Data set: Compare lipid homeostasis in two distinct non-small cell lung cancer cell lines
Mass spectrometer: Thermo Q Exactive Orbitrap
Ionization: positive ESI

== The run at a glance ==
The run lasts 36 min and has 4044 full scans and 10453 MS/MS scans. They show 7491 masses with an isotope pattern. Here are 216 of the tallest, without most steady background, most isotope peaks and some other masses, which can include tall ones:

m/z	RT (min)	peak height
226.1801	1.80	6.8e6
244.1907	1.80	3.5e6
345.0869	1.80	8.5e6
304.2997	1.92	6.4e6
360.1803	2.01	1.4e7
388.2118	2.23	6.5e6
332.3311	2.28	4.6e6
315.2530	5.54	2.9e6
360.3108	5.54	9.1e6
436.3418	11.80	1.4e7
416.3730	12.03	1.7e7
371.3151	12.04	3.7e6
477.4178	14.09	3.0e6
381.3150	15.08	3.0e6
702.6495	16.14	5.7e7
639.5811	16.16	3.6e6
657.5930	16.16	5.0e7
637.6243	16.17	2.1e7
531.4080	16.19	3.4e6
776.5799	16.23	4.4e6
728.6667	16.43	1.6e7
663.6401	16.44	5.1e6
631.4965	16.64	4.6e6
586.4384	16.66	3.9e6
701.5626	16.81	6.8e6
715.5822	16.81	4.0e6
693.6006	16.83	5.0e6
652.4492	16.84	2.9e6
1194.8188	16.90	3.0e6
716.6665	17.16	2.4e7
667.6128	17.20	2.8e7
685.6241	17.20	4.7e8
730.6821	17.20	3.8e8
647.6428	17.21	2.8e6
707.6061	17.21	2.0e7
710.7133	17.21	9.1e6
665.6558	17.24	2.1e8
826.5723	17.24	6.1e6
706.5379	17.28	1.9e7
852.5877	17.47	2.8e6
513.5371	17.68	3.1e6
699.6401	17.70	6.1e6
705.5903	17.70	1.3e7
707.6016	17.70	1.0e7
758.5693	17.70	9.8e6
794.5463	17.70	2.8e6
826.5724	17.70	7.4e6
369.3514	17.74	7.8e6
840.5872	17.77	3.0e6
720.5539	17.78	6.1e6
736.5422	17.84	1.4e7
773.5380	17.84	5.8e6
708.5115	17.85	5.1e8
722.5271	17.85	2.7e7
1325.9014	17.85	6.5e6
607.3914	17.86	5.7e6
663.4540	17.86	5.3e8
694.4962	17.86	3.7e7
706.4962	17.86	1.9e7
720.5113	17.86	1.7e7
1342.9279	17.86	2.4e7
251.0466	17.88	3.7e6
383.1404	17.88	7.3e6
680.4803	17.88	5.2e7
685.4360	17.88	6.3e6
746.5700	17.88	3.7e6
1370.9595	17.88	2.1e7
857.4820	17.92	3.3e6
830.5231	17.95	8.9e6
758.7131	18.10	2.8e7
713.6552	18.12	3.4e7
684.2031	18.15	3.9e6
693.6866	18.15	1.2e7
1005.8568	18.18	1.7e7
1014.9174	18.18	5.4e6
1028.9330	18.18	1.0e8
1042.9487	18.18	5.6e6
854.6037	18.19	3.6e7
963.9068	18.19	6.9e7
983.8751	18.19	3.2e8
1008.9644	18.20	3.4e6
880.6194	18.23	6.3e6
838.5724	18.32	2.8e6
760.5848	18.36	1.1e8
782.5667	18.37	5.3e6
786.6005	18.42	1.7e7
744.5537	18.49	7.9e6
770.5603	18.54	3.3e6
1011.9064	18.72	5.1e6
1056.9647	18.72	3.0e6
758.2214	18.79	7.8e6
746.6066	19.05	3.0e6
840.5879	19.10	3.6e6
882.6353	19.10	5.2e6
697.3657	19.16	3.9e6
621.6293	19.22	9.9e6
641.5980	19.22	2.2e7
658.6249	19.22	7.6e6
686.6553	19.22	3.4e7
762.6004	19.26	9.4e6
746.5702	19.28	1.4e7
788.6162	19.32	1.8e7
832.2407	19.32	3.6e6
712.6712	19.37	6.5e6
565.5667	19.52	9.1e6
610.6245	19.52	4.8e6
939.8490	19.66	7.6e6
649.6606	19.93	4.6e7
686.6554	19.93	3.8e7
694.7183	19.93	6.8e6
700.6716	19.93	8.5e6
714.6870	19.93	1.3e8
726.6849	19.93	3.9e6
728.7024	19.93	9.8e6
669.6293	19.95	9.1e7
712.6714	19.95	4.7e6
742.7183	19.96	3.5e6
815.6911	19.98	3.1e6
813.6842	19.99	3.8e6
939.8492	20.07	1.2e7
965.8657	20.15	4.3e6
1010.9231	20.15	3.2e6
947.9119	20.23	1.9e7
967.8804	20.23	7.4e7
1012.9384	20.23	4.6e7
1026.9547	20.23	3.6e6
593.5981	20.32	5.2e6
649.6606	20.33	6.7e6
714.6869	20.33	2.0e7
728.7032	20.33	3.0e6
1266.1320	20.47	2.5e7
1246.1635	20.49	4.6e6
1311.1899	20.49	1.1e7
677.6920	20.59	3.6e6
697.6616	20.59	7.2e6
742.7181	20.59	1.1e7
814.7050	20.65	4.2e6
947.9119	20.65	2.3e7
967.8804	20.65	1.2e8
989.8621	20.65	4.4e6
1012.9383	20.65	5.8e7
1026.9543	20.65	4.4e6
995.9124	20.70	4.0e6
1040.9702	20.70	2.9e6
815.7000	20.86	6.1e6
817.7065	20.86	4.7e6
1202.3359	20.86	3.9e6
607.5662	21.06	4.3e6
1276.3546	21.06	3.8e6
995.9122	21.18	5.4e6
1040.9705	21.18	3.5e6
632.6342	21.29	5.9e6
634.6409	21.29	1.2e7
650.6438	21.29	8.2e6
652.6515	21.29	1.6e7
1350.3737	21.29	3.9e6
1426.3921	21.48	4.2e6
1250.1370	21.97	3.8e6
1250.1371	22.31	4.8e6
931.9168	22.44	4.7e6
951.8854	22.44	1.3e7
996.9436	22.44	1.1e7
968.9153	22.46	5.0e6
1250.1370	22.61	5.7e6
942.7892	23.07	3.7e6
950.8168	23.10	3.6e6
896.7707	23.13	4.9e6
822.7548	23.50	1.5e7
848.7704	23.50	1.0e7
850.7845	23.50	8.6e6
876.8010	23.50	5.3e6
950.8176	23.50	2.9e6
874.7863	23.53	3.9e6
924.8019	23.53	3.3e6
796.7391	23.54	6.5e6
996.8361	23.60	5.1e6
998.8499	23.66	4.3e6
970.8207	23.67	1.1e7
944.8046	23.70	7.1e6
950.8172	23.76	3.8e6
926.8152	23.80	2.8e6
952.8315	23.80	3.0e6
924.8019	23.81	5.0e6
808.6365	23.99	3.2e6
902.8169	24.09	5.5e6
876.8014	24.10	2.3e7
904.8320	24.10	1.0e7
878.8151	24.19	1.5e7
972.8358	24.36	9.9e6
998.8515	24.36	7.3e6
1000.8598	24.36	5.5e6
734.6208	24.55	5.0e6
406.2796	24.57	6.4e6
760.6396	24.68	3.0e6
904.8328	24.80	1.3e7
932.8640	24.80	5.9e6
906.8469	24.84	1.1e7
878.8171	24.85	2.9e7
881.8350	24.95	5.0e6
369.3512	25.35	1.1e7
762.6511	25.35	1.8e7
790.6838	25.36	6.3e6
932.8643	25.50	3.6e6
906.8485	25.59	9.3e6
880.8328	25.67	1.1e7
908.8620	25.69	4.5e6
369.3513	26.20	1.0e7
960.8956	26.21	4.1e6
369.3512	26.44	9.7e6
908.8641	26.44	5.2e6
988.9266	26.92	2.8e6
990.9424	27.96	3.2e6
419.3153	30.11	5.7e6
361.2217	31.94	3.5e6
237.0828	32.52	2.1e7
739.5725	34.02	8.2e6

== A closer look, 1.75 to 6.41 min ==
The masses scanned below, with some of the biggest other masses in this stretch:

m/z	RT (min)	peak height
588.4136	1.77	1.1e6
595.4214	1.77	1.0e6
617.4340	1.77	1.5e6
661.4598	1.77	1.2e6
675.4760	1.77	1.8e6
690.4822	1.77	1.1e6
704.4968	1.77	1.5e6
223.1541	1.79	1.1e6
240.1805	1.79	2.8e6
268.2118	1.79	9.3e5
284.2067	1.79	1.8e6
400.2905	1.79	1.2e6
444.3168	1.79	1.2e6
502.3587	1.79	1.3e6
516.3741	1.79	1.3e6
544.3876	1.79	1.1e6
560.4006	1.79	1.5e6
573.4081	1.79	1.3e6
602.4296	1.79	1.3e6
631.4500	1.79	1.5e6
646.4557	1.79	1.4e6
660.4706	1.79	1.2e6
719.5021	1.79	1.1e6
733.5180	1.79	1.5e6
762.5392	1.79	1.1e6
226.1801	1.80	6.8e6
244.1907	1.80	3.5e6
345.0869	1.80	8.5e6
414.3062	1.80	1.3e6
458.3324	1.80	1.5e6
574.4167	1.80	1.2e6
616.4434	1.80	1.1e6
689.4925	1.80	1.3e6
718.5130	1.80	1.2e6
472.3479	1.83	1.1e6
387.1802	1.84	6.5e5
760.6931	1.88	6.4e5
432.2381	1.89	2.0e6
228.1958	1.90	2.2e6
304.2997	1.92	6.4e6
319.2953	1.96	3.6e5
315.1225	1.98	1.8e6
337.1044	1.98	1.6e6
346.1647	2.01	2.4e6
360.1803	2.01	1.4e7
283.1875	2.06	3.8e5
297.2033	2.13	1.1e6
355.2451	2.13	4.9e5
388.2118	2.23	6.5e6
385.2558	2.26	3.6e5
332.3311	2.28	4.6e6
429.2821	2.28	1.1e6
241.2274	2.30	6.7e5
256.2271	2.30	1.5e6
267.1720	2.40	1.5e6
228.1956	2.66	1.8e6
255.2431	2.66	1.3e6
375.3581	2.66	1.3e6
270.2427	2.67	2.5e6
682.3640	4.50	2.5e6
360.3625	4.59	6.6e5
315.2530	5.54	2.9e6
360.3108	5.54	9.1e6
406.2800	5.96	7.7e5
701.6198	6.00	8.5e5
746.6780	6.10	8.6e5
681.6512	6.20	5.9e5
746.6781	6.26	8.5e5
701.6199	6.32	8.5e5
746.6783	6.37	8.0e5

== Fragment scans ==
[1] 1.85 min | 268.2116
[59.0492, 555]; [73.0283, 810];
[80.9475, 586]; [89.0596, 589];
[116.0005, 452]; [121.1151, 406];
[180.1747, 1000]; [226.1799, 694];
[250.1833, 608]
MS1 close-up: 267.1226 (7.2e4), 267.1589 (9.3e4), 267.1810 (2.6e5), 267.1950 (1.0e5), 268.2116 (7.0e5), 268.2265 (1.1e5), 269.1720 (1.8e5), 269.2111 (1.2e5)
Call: Tentative composition C12H30NO5+. Another ion of the same compound would help confirm this.

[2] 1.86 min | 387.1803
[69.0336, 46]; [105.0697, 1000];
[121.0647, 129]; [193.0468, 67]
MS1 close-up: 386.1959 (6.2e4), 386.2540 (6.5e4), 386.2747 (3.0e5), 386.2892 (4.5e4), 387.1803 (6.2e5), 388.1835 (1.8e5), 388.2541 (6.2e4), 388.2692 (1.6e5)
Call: Ion C22H27O6+, likely [M+H]+ of C22H26O6; structure open. Confidence 0.71.
Possible structures for C22H26O6 [M+H]+ (probability):
  49% Cc1ccc(C2OC3COC(c4ccc(C)cc4)OC3C(C(O)CO)O2)cc1
  6% Cc1cccc(C2OC3COC(c4cccc(C)c4)OC3C(C(O)CO)O2)c1
  5% Cc1ccc(C2OC3COC(c4ccccc4C)OC3C(C(O)CO)O2)cc1
  40% something else
Peaks:
  69.0336: C4H5O+
  105.0697: C8H9+
  121.0647: C8H9O+

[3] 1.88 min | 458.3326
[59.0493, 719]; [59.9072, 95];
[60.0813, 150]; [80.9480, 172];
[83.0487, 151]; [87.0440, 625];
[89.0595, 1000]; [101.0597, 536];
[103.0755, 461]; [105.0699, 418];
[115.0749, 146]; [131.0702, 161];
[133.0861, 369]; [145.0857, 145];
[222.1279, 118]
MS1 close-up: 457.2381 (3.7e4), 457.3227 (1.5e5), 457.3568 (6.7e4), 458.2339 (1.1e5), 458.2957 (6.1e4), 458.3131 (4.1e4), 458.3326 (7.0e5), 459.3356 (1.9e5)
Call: Ion C21H48NO9+, likely [M+NH4]+ of C21H44O9; structure open. Confidence 0.90. Class: Organooxygen compounds. This scan alone may not settle the call.
Possible structures for C21H44O9 [M+NH4]+ (probability):
  15% CCCCOCCOCCOCCOCCOCCOCCOCCOCCOC
  85% something else
Peaks:
  59.0493: C3H7O+
  83.0487: C5H7O+
  87.0440: C4H7O2+
  89.0595: C4H9O2+
  101.0597: C5H9O2+
  103.0755: C5H11O2+
  105.0699: C8H9+
  115.0749: C6H11O2+
  131.0702: C6H11O3+
  133.0861: C6H13O3+
  145.0857: C7H13O3+

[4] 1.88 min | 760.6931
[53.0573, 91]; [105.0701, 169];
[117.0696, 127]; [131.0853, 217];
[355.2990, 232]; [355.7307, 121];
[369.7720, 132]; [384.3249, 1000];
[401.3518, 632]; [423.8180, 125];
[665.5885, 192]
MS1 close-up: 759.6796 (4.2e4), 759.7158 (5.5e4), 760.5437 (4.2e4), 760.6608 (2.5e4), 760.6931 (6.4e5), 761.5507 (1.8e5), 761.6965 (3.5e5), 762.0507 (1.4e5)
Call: Small ions: 131.0853 C10H11+, 117.0696 C9H9+, 105.0701 C8H9+.

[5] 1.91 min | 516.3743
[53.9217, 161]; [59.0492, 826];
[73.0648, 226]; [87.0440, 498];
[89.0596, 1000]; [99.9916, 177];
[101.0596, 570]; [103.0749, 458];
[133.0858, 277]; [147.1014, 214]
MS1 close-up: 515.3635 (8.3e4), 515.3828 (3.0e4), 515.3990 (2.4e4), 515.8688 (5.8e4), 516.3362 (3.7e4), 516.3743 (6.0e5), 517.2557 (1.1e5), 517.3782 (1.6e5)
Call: Tentative composition C24H54NO10+. The call may need more than this one scan. Confidence 0.75.
Peaks:
  59.0492: C3H7O+
  73.0648: C4H9O+
  87.0440: C4H7O2+
  89.0596: C4H9O2+
  101.0596: C5H9O2+
  103.0749: C5H11O2+
  133.0858: C6H13O3+
  147.1014: C7H15O3+

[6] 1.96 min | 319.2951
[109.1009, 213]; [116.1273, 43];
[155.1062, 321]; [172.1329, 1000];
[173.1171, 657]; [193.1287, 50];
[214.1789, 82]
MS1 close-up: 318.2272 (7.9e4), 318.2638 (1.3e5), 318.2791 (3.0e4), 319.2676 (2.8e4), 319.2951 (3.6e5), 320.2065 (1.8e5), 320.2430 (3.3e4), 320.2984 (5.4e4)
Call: Tentative composition C17H39N2O3+. Another ion of the same compound would help confirm this. Confidence 0.60.
Peaks:
  109.1009: C8H13+
  155.1062: C9H15O2+
  172.1329: C9H18NO2+
  173.1171: C9H17O3+

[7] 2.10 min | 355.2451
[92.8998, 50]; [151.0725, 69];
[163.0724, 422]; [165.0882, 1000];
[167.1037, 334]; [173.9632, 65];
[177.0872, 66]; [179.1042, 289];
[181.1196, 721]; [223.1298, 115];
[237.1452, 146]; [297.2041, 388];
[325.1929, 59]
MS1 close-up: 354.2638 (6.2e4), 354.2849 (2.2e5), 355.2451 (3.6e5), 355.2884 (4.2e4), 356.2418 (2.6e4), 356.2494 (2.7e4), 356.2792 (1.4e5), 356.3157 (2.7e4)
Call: Ranked ion formulas (unconfirmed): C18H36NaO5+, score 0.20.

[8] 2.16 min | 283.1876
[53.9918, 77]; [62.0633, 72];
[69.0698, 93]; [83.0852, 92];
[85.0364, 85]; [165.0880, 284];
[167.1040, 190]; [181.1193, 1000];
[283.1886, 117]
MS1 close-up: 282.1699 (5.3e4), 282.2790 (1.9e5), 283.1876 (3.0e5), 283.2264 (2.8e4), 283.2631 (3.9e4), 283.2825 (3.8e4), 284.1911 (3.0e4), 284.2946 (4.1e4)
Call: Ranked ion formulas (unconfirmed): C14H28NaO4+, score 0.17. Small ions: 83.0852 C6H11+, 69.0698 C5H9+.

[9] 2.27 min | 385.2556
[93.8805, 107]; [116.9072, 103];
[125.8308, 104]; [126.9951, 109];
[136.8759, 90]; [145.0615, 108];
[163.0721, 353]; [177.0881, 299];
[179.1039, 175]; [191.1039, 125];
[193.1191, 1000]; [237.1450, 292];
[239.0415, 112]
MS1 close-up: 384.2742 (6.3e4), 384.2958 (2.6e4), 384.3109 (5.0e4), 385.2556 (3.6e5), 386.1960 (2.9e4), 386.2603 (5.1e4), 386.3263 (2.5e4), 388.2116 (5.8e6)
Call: Unassigned.

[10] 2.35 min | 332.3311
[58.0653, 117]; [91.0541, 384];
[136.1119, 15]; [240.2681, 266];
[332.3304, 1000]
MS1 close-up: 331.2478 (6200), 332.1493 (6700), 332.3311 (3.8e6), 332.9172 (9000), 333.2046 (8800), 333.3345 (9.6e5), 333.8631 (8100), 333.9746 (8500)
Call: Ion formula C23H42N+; adduct and structure open. Confidence 1.00.
Peaks:
  58.0653: C3H8N+
  91.0541: C7H7+
  136.1119: C9H14N+ loss of C14H28
  240.2681: C16H34N+ loss of C7H8
  332.3304: C23H42N+ precursor

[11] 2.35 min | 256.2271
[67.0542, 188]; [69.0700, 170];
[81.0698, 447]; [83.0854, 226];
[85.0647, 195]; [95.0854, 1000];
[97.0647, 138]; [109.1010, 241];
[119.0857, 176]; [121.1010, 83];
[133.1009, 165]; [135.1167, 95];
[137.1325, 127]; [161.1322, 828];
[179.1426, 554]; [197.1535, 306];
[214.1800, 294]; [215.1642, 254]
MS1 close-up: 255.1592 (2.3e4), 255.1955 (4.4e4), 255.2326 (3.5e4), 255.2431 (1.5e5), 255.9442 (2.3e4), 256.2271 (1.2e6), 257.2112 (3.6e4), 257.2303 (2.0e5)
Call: Formula only (level 4): ion C15H30NO2+; adduct uncertain.
Peaks:
  67.0542: C5H7+ loss of C10H23NO2
  69.0700: C5H9+ loss of C10H21NO2
  81.0698: C6H9+ loss of C9H21NO2
  83.0854: C6H11+ loss of C9H19NO2
  85.0647: C5H9O+ loss of C10H21NO
  95.0854: C7H11+ loss of C8H19NO2
  97.0647: C6H9O+ loss of C9H21NO
  109.1010: C8H13+ loss of C7H17NO2
  119.0857: C9H11+
  121.1010: C9H13+
  133.1009: C10H13+
  135.1167: C10H15+
  137.1325: C10H17+ loss of C5H13NO2
  161.1322: C12H17+
  179.1426: C12H19O+
  197.1535: C12H21O2+ loss of C3H9N
  214.1800: C12H24NO2+ loss of C3H6

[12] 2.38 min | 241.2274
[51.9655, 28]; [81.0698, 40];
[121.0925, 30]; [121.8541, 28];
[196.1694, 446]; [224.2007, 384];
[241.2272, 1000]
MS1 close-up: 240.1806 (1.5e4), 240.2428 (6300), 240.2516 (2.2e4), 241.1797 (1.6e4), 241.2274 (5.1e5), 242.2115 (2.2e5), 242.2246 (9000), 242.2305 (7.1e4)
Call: Ion formula C14H29N2O+; adduct and structure open. Confidence 0.98.
Peaks:
  81.0698: C6H9+ loss of C8H20N2O
  196.1694: C12H22NO+ loss of C2H7N
  224.2007: C14H26NO+ loss of NH3
  241.2272: C14H29N2O+ precursor

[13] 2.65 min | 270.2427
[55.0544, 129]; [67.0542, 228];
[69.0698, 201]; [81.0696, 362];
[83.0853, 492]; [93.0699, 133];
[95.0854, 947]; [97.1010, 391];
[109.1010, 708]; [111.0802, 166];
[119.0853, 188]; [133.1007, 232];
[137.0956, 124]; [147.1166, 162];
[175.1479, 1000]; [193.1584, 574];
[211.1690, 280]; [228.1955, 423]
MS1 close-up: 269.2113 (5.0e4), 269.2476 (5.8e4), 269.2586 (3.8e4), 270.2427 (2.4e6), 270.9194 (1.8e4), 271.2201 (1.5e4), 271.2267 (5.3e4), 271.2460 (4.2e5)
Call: Ion formula C16H32NO2+; adduct and structure open. Confidence 0.90.
Peaks:
  55.0544: C4H7+
  67.0542: C5H7+
  69.0698: C5H9+
  81.0696: C6H9+ loss of C10H23NO2
  83.0853: C6H11+ loss of C10H21NO2
  93.0699: C7H9+
  95.0854: C7H11+ loss of C9H21NO2
  97.1010: C7H13+ loss of C9H19NO2
  109.1010: C8H13+ loss of C8H19NO2
  111.0802: C7H11O+ loss of C9H21NO
  119.0853: C9H11+
  133.1007: C10H13+
  137.0956: C9H13O+
  147.1166: C11H15+
  175.1479: C13H19+
  193.1584: C13H21O+
  211.1690: C13H23O2+ loss of C3H9N
  228.1955: C13H26NO2+ loss of C3H6

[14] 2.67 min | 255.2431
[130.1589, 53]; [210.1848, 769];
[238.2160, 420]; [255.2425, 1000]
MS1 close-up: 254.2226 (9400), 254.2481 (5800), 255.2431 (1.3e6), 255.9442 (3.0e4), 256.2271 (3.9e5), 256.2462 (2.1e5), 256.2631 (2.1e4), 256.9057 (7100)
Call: Tentative composition C15H31N2O+. Confidence 0.80.
Peaks:
  130.1589: C8H20N+ loss of C7H11NO
  210.1848: C13H24NO+ loss of C2H7N
  238.2160: C15H28NO+ loss of NH3
  255.2425: C15H31N2O+ precursor

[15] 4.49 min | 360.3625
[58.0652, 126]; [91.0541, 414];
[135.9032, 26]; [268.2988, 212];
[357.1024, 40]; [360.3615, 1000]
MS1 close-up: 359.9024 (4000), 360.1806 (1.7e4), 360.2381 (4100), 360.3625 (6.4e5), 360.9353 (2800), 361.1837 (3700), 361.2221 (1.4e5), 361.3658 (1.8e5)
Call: Cetalkonium, CCCCCCCCCCCCCCCC[N+](C)(C)Cc1ccccc1 or a close isomer (C25H46N, [M]+). Confidence 0.97.
Peaks:
  58.0652: C3H8N+
  91.0541: C7H7+
  268.2988: C18H38N+ loss of C7H8
  360.3615: C25H46N+ precursor

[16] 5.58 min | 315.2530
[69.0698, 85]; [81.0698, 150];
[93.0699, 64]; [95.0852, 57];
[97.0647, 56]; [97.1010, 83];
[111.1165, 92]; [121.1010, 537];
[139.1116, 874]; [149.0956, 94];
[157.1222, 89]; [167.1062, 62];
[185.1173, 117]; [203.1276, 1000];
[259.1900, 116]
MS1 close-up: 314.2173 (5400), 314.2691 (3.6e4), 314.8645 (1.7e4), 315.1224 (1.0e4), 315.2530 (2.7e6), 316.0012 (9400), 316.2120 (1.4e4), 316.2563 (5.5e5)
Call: Putatively Dibutyl sebacate (C18H34O4, [M+H]+): CCCCOC(=O)CCCCCCCCC(=O)OCCCC.
Peaks:
  69.0698: C5H9+
  81.0698: C6H9+
  93.0699: C7H9+
  95.0852: C7H11+
  97.0647: C6H9O+
  97.1010: C7H13+
  111.1165: C8H15+
  121.1010: C9H13+
  139.1116: C9H15O+ loss of C9H20O3
  149.0956: C10H13O+
  157.1222: C9H17O2+ from *CCCCC(=O)OCCCC
  167.1062: C10H15O2+
  185.1173: C10H17O3+ loss of C8H18O
  203.1276: C10H19O4+ loss of C8H16
  259.1900: C14H27O4+ from *OC(=O)CCCCCCCCC(=O)OCCCC

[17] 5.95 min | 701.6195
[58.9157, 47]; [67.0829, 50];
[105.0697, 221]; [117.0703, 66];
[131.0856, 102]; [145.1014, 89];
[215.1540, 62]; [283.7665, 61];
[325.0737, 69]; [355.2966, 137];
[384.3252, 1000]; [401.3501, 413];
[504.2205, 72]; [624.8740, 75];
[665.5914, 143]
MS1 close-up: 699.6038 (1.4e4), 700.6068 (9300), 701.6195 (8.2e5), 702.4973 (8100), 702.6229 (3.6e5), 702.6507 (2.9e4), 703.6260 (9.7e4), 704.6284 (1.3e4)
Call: Tentatively CCCCCCC(O)CCCCCCCCCCC(=O)NCc1cccc(CNC(=O)CCCCCCCCCCC(O)CCCCCC)c1 or a related isomer (C44H80N2O4, [M+H]+). Confidence 0.52.
Peaks:
  105.0697: C8H9+
  117.0703: C9H9+
  131.0856: C10H11+
  145.1014: C11H13+
  215.1540: C14H19N2+
  384.3252: C26H42NO+

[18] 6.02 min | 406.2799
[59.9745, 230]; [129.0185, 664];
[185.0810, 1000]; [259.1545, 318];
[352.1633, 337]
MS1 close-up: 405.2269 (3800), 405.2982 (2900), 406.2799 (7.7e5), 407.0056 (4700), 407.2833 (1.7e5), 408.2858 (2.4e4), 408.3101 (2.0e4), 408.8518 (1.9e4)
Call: Tentative composition C20H40NO7+. The call may need more than this one scan. Confidence 0.55.
Possible structures for C20H36O7 [M+NH4]+ (probability):
  9% CCCCCCOC(=O)C(O)(CC(=O)OCCCC)CC(=O)OCCCC
  5% CCCCCCOC(=O)CC(O)(CC(=O)OCCCC)C(=O)OCCCC (in silico)
  86% something else
Peaks:
  129.0185: C5H5O4+
  185.0810: C9H13O4+
  259.1545: C13H23O5+ loss of C7H17NO2

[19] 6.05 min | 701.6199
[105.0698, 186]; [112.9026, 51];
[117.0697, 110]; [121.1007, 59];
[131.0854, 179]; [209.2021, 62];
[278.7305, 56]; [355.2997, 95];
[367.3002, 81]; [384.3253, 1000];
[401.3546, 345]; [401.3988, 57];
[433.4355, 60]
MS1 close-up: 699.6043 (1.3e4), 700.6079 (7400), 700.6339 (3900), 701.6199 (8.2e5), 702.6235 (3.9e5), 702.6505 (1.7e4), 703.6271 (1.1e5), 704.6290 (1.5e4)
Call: Tentatively CCCCCCC(O)CCCCCCCCCCC(=O)NCc1cccc(CNC(=O)CCCCCCCCCCC(O)CCCCCC)c1 or a related isomer (C44H80N2O4, [M+H]+). Confidence 0.51.
Peaks:
  105.0698: C8H9+
  117.0697: C9H9+
  121.1007: C9H13+
  131.0854: C10H11+
  355.2997: C25H39O+
  367.3002: C26H39O+
  384.3253: C26H42NO+
  401.3988: C25H53O3+

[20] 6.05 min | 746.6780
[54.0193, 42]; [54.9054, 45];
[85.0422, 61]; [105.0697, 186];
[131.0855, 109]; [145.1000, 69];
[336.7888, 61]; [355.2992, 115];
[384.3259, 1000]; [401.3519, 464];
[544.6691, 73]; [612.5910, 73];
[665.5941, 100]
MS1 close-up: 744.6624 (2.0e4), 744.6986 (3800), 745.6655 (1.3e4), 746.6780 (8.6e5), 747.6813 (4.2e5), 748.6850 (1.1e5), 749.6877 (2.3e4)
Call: Small ions: 131.0855 C10H11+, 105.0697 C8H9+.

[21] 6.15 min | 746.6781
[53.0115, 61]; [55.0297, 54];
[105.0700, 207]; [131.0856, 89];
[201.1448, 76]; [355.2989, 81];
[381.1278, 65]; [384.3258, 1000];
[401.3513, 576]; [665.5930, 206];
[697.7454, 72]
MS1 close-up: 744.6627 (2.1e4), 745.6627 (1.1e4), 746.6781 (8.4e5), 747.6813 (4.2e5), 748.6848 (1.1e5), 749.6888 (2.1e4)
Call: Small ions: 131.0856 C10H11+, 105.0700 C8H9+.

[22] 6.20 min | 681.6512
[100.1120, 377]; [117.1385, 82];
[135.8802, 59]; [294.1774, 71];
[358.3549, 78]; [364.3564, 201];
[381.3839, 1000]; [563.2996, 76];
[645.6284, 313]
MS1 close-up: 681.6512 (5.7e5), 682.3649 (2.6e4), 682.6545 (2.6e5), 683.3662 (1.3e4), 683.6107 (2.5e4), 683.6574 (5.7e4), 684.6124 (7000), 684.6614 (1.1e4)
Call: Tentatively CCCCCCC(O)CCCCCCCCCCC(=O)NCCCCCCNC(=O)CCCCCCCCCCC(O)CCCCCC or a related isomer (C42H84N2O4, [M+H]+). Confidence 0.50.
Peaks:
  100.1120: C6H14N+
  117.1385: C6H17N2+
  364.3564: C24H46NO+
  381.3839: C24H49N2O+
  645.6284: C42H81N2O2+ loss of 2 H2O

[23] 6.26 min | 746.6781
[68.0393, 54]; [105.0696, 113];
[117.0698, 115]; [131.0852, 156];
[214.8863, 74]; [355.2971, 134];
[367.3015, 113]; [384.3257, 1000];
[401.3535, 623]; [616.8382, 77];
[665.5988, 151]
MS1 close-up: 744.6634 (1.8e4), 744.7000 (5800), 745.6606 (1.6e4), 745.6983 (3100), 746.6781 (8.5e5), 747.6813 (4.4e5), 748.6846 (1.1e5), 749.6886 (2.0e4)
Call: Small ions: 131.0852 C10H11+, 117.0698 C9H9+, 105.0696 C8H9+.

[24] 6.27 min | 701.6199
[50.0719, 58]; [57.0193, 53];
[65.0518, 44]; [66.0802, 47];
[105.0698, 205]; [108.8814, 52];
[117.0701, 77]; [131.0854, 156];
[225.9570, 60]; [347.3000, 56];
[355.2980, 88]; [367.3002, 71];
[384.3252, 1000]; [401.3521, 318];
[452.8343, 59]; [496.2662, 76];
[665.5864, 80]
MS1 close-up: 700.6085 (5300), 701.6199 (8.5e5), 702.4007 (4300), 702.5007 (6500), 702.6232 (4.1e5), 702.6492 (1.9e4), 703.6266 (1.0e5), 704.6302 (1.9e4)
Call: Tentatively CCCCCCC(O)CCCCCCCCCCC(=O)NCc1cccc(CNC(=O)CCCCCCCCCCC(O)CCCCCC)c1 or a related isomer (C44H80N2O4, [M+H]+). Confidence 0.51.
Peaks:
  105.0698: C8H9+
  117.0701: C9H9+
  131.0854: C10H11+
  355.2980: C25H39O+
  367.3002: C26H39O+
  384.3252: C26H42NO+
  401.3521: C26H45N2O+

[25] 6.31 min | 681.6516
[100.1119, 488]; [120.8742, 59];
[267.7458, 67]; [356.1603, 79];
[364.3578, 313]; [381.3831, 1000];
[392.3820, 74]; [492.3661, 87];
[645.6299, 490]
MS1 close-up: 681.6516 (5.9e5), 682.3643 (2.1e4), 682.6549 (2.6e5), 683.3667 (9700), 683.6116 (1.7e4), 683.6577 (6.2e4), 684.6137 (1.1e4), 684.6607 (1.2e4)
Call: Tentatively CCCCCCC(O)CCCCCCCCCCC(=O)NCCCCCCNC(=O)CCCCCCCCCCC(O)CCCCCC or a related isomer (C42H84N2O4, [M+H]+). Confidence 0.50.
Peaks:
  100.1119: C6H14N+
  364.3578: C24H46NO+
  381.3831: C24H49N2O+
  645.6299: C42H81N2O2+ loss of 2 H2O

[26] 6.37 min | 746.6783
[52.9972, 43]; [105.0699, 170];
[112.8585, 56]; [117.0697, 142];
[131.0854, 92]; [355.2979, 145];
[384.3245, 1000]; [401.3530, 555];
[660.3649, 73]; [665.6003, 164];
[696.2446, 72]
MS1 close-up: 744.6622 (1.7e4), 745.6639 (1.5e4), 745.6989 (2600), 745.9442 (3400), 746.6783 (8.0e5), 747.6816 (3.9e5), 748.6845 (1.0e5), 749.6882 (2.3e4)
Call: Ranked ion formulas (unconfirmed): C44H93NO5P+, score 0.61. Assuming C44H93NO5P+: fragments: 665.6003 C42H82O3P+, 355.2979 C25H39O+, 131.0854 C10H11+, 117.0697 C9H9+, 105.0699 C8H9+.

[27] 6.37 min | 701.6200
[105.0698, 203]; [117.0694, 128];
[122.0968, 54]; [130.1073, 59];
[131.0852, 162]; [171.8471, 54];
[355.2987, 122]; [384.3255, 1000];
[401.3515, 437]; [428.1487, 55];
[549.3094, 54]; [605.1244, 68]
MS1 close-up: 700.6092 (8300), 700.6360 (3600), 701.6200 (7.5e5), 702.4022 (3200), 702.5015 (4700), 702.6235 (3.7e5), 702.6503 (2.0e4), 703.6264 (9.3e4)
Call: Tentatively CCCCCCC(O)CCCCCCCCCCC(=O)NCc1cccc(CNC(=O)CCCCCCCCCCC(O)CCCCCC)c1 or a related isomer (C44H80N2O4, [M+H]+). Confidence 0.52.
Peaks:
  105.0698: C8H9+
  117.0694: C9H9+
  122.0968: C8H12N+
  131.0852: C10H11+
  355.2987: C25H39O+
  384.3255: C26H42NO+
  401.3515: C26H45N2O+

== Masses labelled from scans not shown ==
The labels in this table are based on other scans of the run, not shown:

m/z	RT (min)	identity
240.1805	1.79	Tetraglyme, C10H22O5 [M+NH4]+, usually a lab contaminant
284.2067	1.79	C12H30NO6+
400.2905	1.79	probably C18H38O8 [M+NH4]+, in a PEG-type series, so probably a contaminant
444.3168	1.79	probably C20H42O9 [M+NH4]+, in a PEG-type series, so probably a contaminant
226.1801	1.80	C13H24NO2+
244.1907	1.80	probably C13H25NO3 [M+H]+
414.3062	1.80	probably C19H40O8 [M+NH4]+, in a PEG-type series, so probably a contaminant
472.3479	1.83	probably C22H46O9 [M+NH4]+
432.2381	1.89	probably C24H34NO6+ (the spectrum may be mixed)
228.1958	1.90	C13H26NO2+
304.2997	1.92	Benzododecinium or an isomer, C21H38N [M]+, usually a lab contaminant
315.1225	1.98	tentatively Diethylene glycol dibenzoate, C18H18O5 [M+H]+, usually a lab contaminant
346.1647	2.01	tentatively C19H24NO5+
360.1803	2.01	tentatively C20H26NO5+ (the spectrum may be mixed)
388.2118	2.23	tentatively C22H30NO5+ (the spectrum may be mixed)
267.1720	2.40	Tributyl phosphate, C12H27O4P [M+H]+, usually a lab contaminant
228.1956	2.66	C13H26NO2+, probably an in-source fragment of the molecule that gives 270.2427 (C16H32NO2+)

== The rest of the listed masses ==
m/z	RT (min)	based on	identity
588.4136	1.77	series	likely a PEG-type polymer or detergent, one of a series with steps of C2H4O
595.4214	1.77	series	likely a PEG-type polymer or detergent, one of a series with steps of C2H4O
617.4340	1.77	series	likely a PEG-type polymer or detergent, one of a series with steps of C2H4O
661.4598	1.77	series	likely a PEG-type polymer or detergent, one of a series with steps of C2H4O
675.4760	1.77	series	likely a PEG-type polymer or detergent, one of a series with steps of C2H4O
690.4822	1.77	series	likely a PEG-type polymer or detergent, one of a series with steps of C2H4O
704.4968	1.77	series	likely a PEG-type polymer or detergent, one of a series with steps of C2H4O
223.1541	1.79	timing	probably [M+H]+ of the molecule that gives 240.1805 (Tetraglyme), usually a lab contaminant
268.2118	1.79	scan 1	tentatively C12H30NO5+, in a PEG-type series, so probably a contaminant
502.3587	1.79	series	likely a PEG-type polymer or detergent, one of a series with steps of C2H4O
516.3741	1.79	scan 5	tentatively C24H54NO10+
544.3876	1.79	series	likely a PEG-type polymer or detergent, one of a series with steps of C2H4O
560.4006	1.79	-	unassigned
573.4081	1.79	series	likely a PEG-type polymer or detergent, one of a series with steps of C2H4O
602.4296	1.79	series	likely a PEG-type polymer or detergent, one of a series with steps of C2H4O
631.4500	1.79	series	likely a PEG-type polymer or detergent, one of a series with steps of C2H4O
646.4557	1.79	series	likely a PEG-type polymer or detergent, one of a series with steps of C2H4O
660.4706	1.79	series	likely a PEG-type polymer or detergent, one of a series with steps of C2H4O
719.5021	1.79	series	likely a PEG-type polymer or detergent, one of a series with steps of C2H4O
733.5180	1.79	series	likely a PEG-type polymer or detergent, one of a series with steps of C2H4O
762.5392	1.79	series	likely a PEG-type polymer or detergent, one of a series with steps of C2H4O
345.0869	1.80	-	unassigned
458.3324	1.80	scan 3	probably C21H44O9 [M+NH4]+, in a PEG-type series, so probably a contaminant
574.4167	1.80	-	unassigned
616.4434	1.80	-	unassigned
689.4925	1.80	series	likely a PEG-type polymer or detergent, one of a series with steps of C2H4O
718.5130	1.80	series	likely a PEG-type polymer or detergent, one of a series with steps of C2H4O
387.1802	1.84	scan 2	probably C22H26O6 [M+H]+
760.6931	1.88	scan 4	unassigned
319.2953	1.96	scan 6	tentatively C17H39N2O3+
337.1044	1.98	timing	probably [M+Na]+ of the molecule that gives 315.1225 (tentatively Diethylene glycol dibenzoate), usually a lab contaminant
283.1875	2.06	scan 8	unassigned
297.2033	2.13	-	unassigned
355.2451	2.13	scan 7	unassigned
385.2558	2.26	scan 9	unassigned
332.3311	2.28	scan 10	C23H42N+
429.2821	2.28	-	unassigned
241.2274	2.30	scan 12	C14H29N2O+
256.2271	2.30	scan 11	C15H30NO2+
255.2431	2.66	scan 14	tentatively C15H31N2O+
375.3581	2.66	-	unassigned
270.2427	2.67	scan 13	C16H32NO2+
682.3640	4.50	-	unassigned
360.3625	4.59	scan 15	Cetalkonium or an isomer, C25H46N [M]+, usually a lab contaminant
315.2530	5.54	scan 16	putatively Dibutyl sebacate, C18H34O4 [M+H]+, usually a lab contaminant
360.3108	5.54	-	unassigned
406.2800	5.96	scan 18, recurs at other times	tentatively C20H40NO7+ (perhaps background, or a peak's tail)
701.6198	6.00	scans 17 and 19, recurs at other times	tentatively CCCCCCC(O)CCCCCCCCCCC(=O)NCc1cccc(CNC(=O)CCCCCCCCCCC(O)CCCCCC)c1 or an isomer, C44H80N2O4 [M+H]+, usually a lab contaminant (perhaps background, or a peak's tail)
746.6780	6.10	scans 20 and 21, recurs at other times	unassigned (perhaps background, or a peak's tail)
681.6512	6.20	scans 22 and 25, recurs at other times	tentatively CCCCCCC(O)CCCCCCCCCCC(=O)NCCCCCCNC(=O)CCCCCCCCCCC(O)CCCCCC or an isomer, C42H84N2O4 [M+H]+, usually a lab contaminant (perhaps background, or a peak's tail)
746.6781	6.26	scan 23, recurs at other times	unassigned (perhaps background, or a peak's tail)
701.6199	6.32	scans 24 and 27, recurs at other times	tentatively CCCCCCC(O)CCCCCCCCCCC(=O)NCc1cccc(CNC(=O)CCCCCCCCCCC(O)CCCCCC)c1 or an isomer, C44H80N2O4 [M+H]+, usually a lab contaminant (perhaps background, or a peak's tail)
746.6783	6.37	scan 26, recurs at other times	unassigned (perhaps background, or a peak's tail)

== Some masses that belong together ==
- At 1.79 min, 2 masses probably come from one molecule, Tetraglyme (C10H22O5), usually a lab contaminant: 240.1805 [M+NH4]+ and 223.1541 [M+H]+.
- At 1.98 min, 2 masses probably come from one molecule, tentatively Diethylene glycol dibenzoate (C18H18O5), usually a lab contaminant: 315.1225 [M+H]+ and 337.1044 [M+Na]+.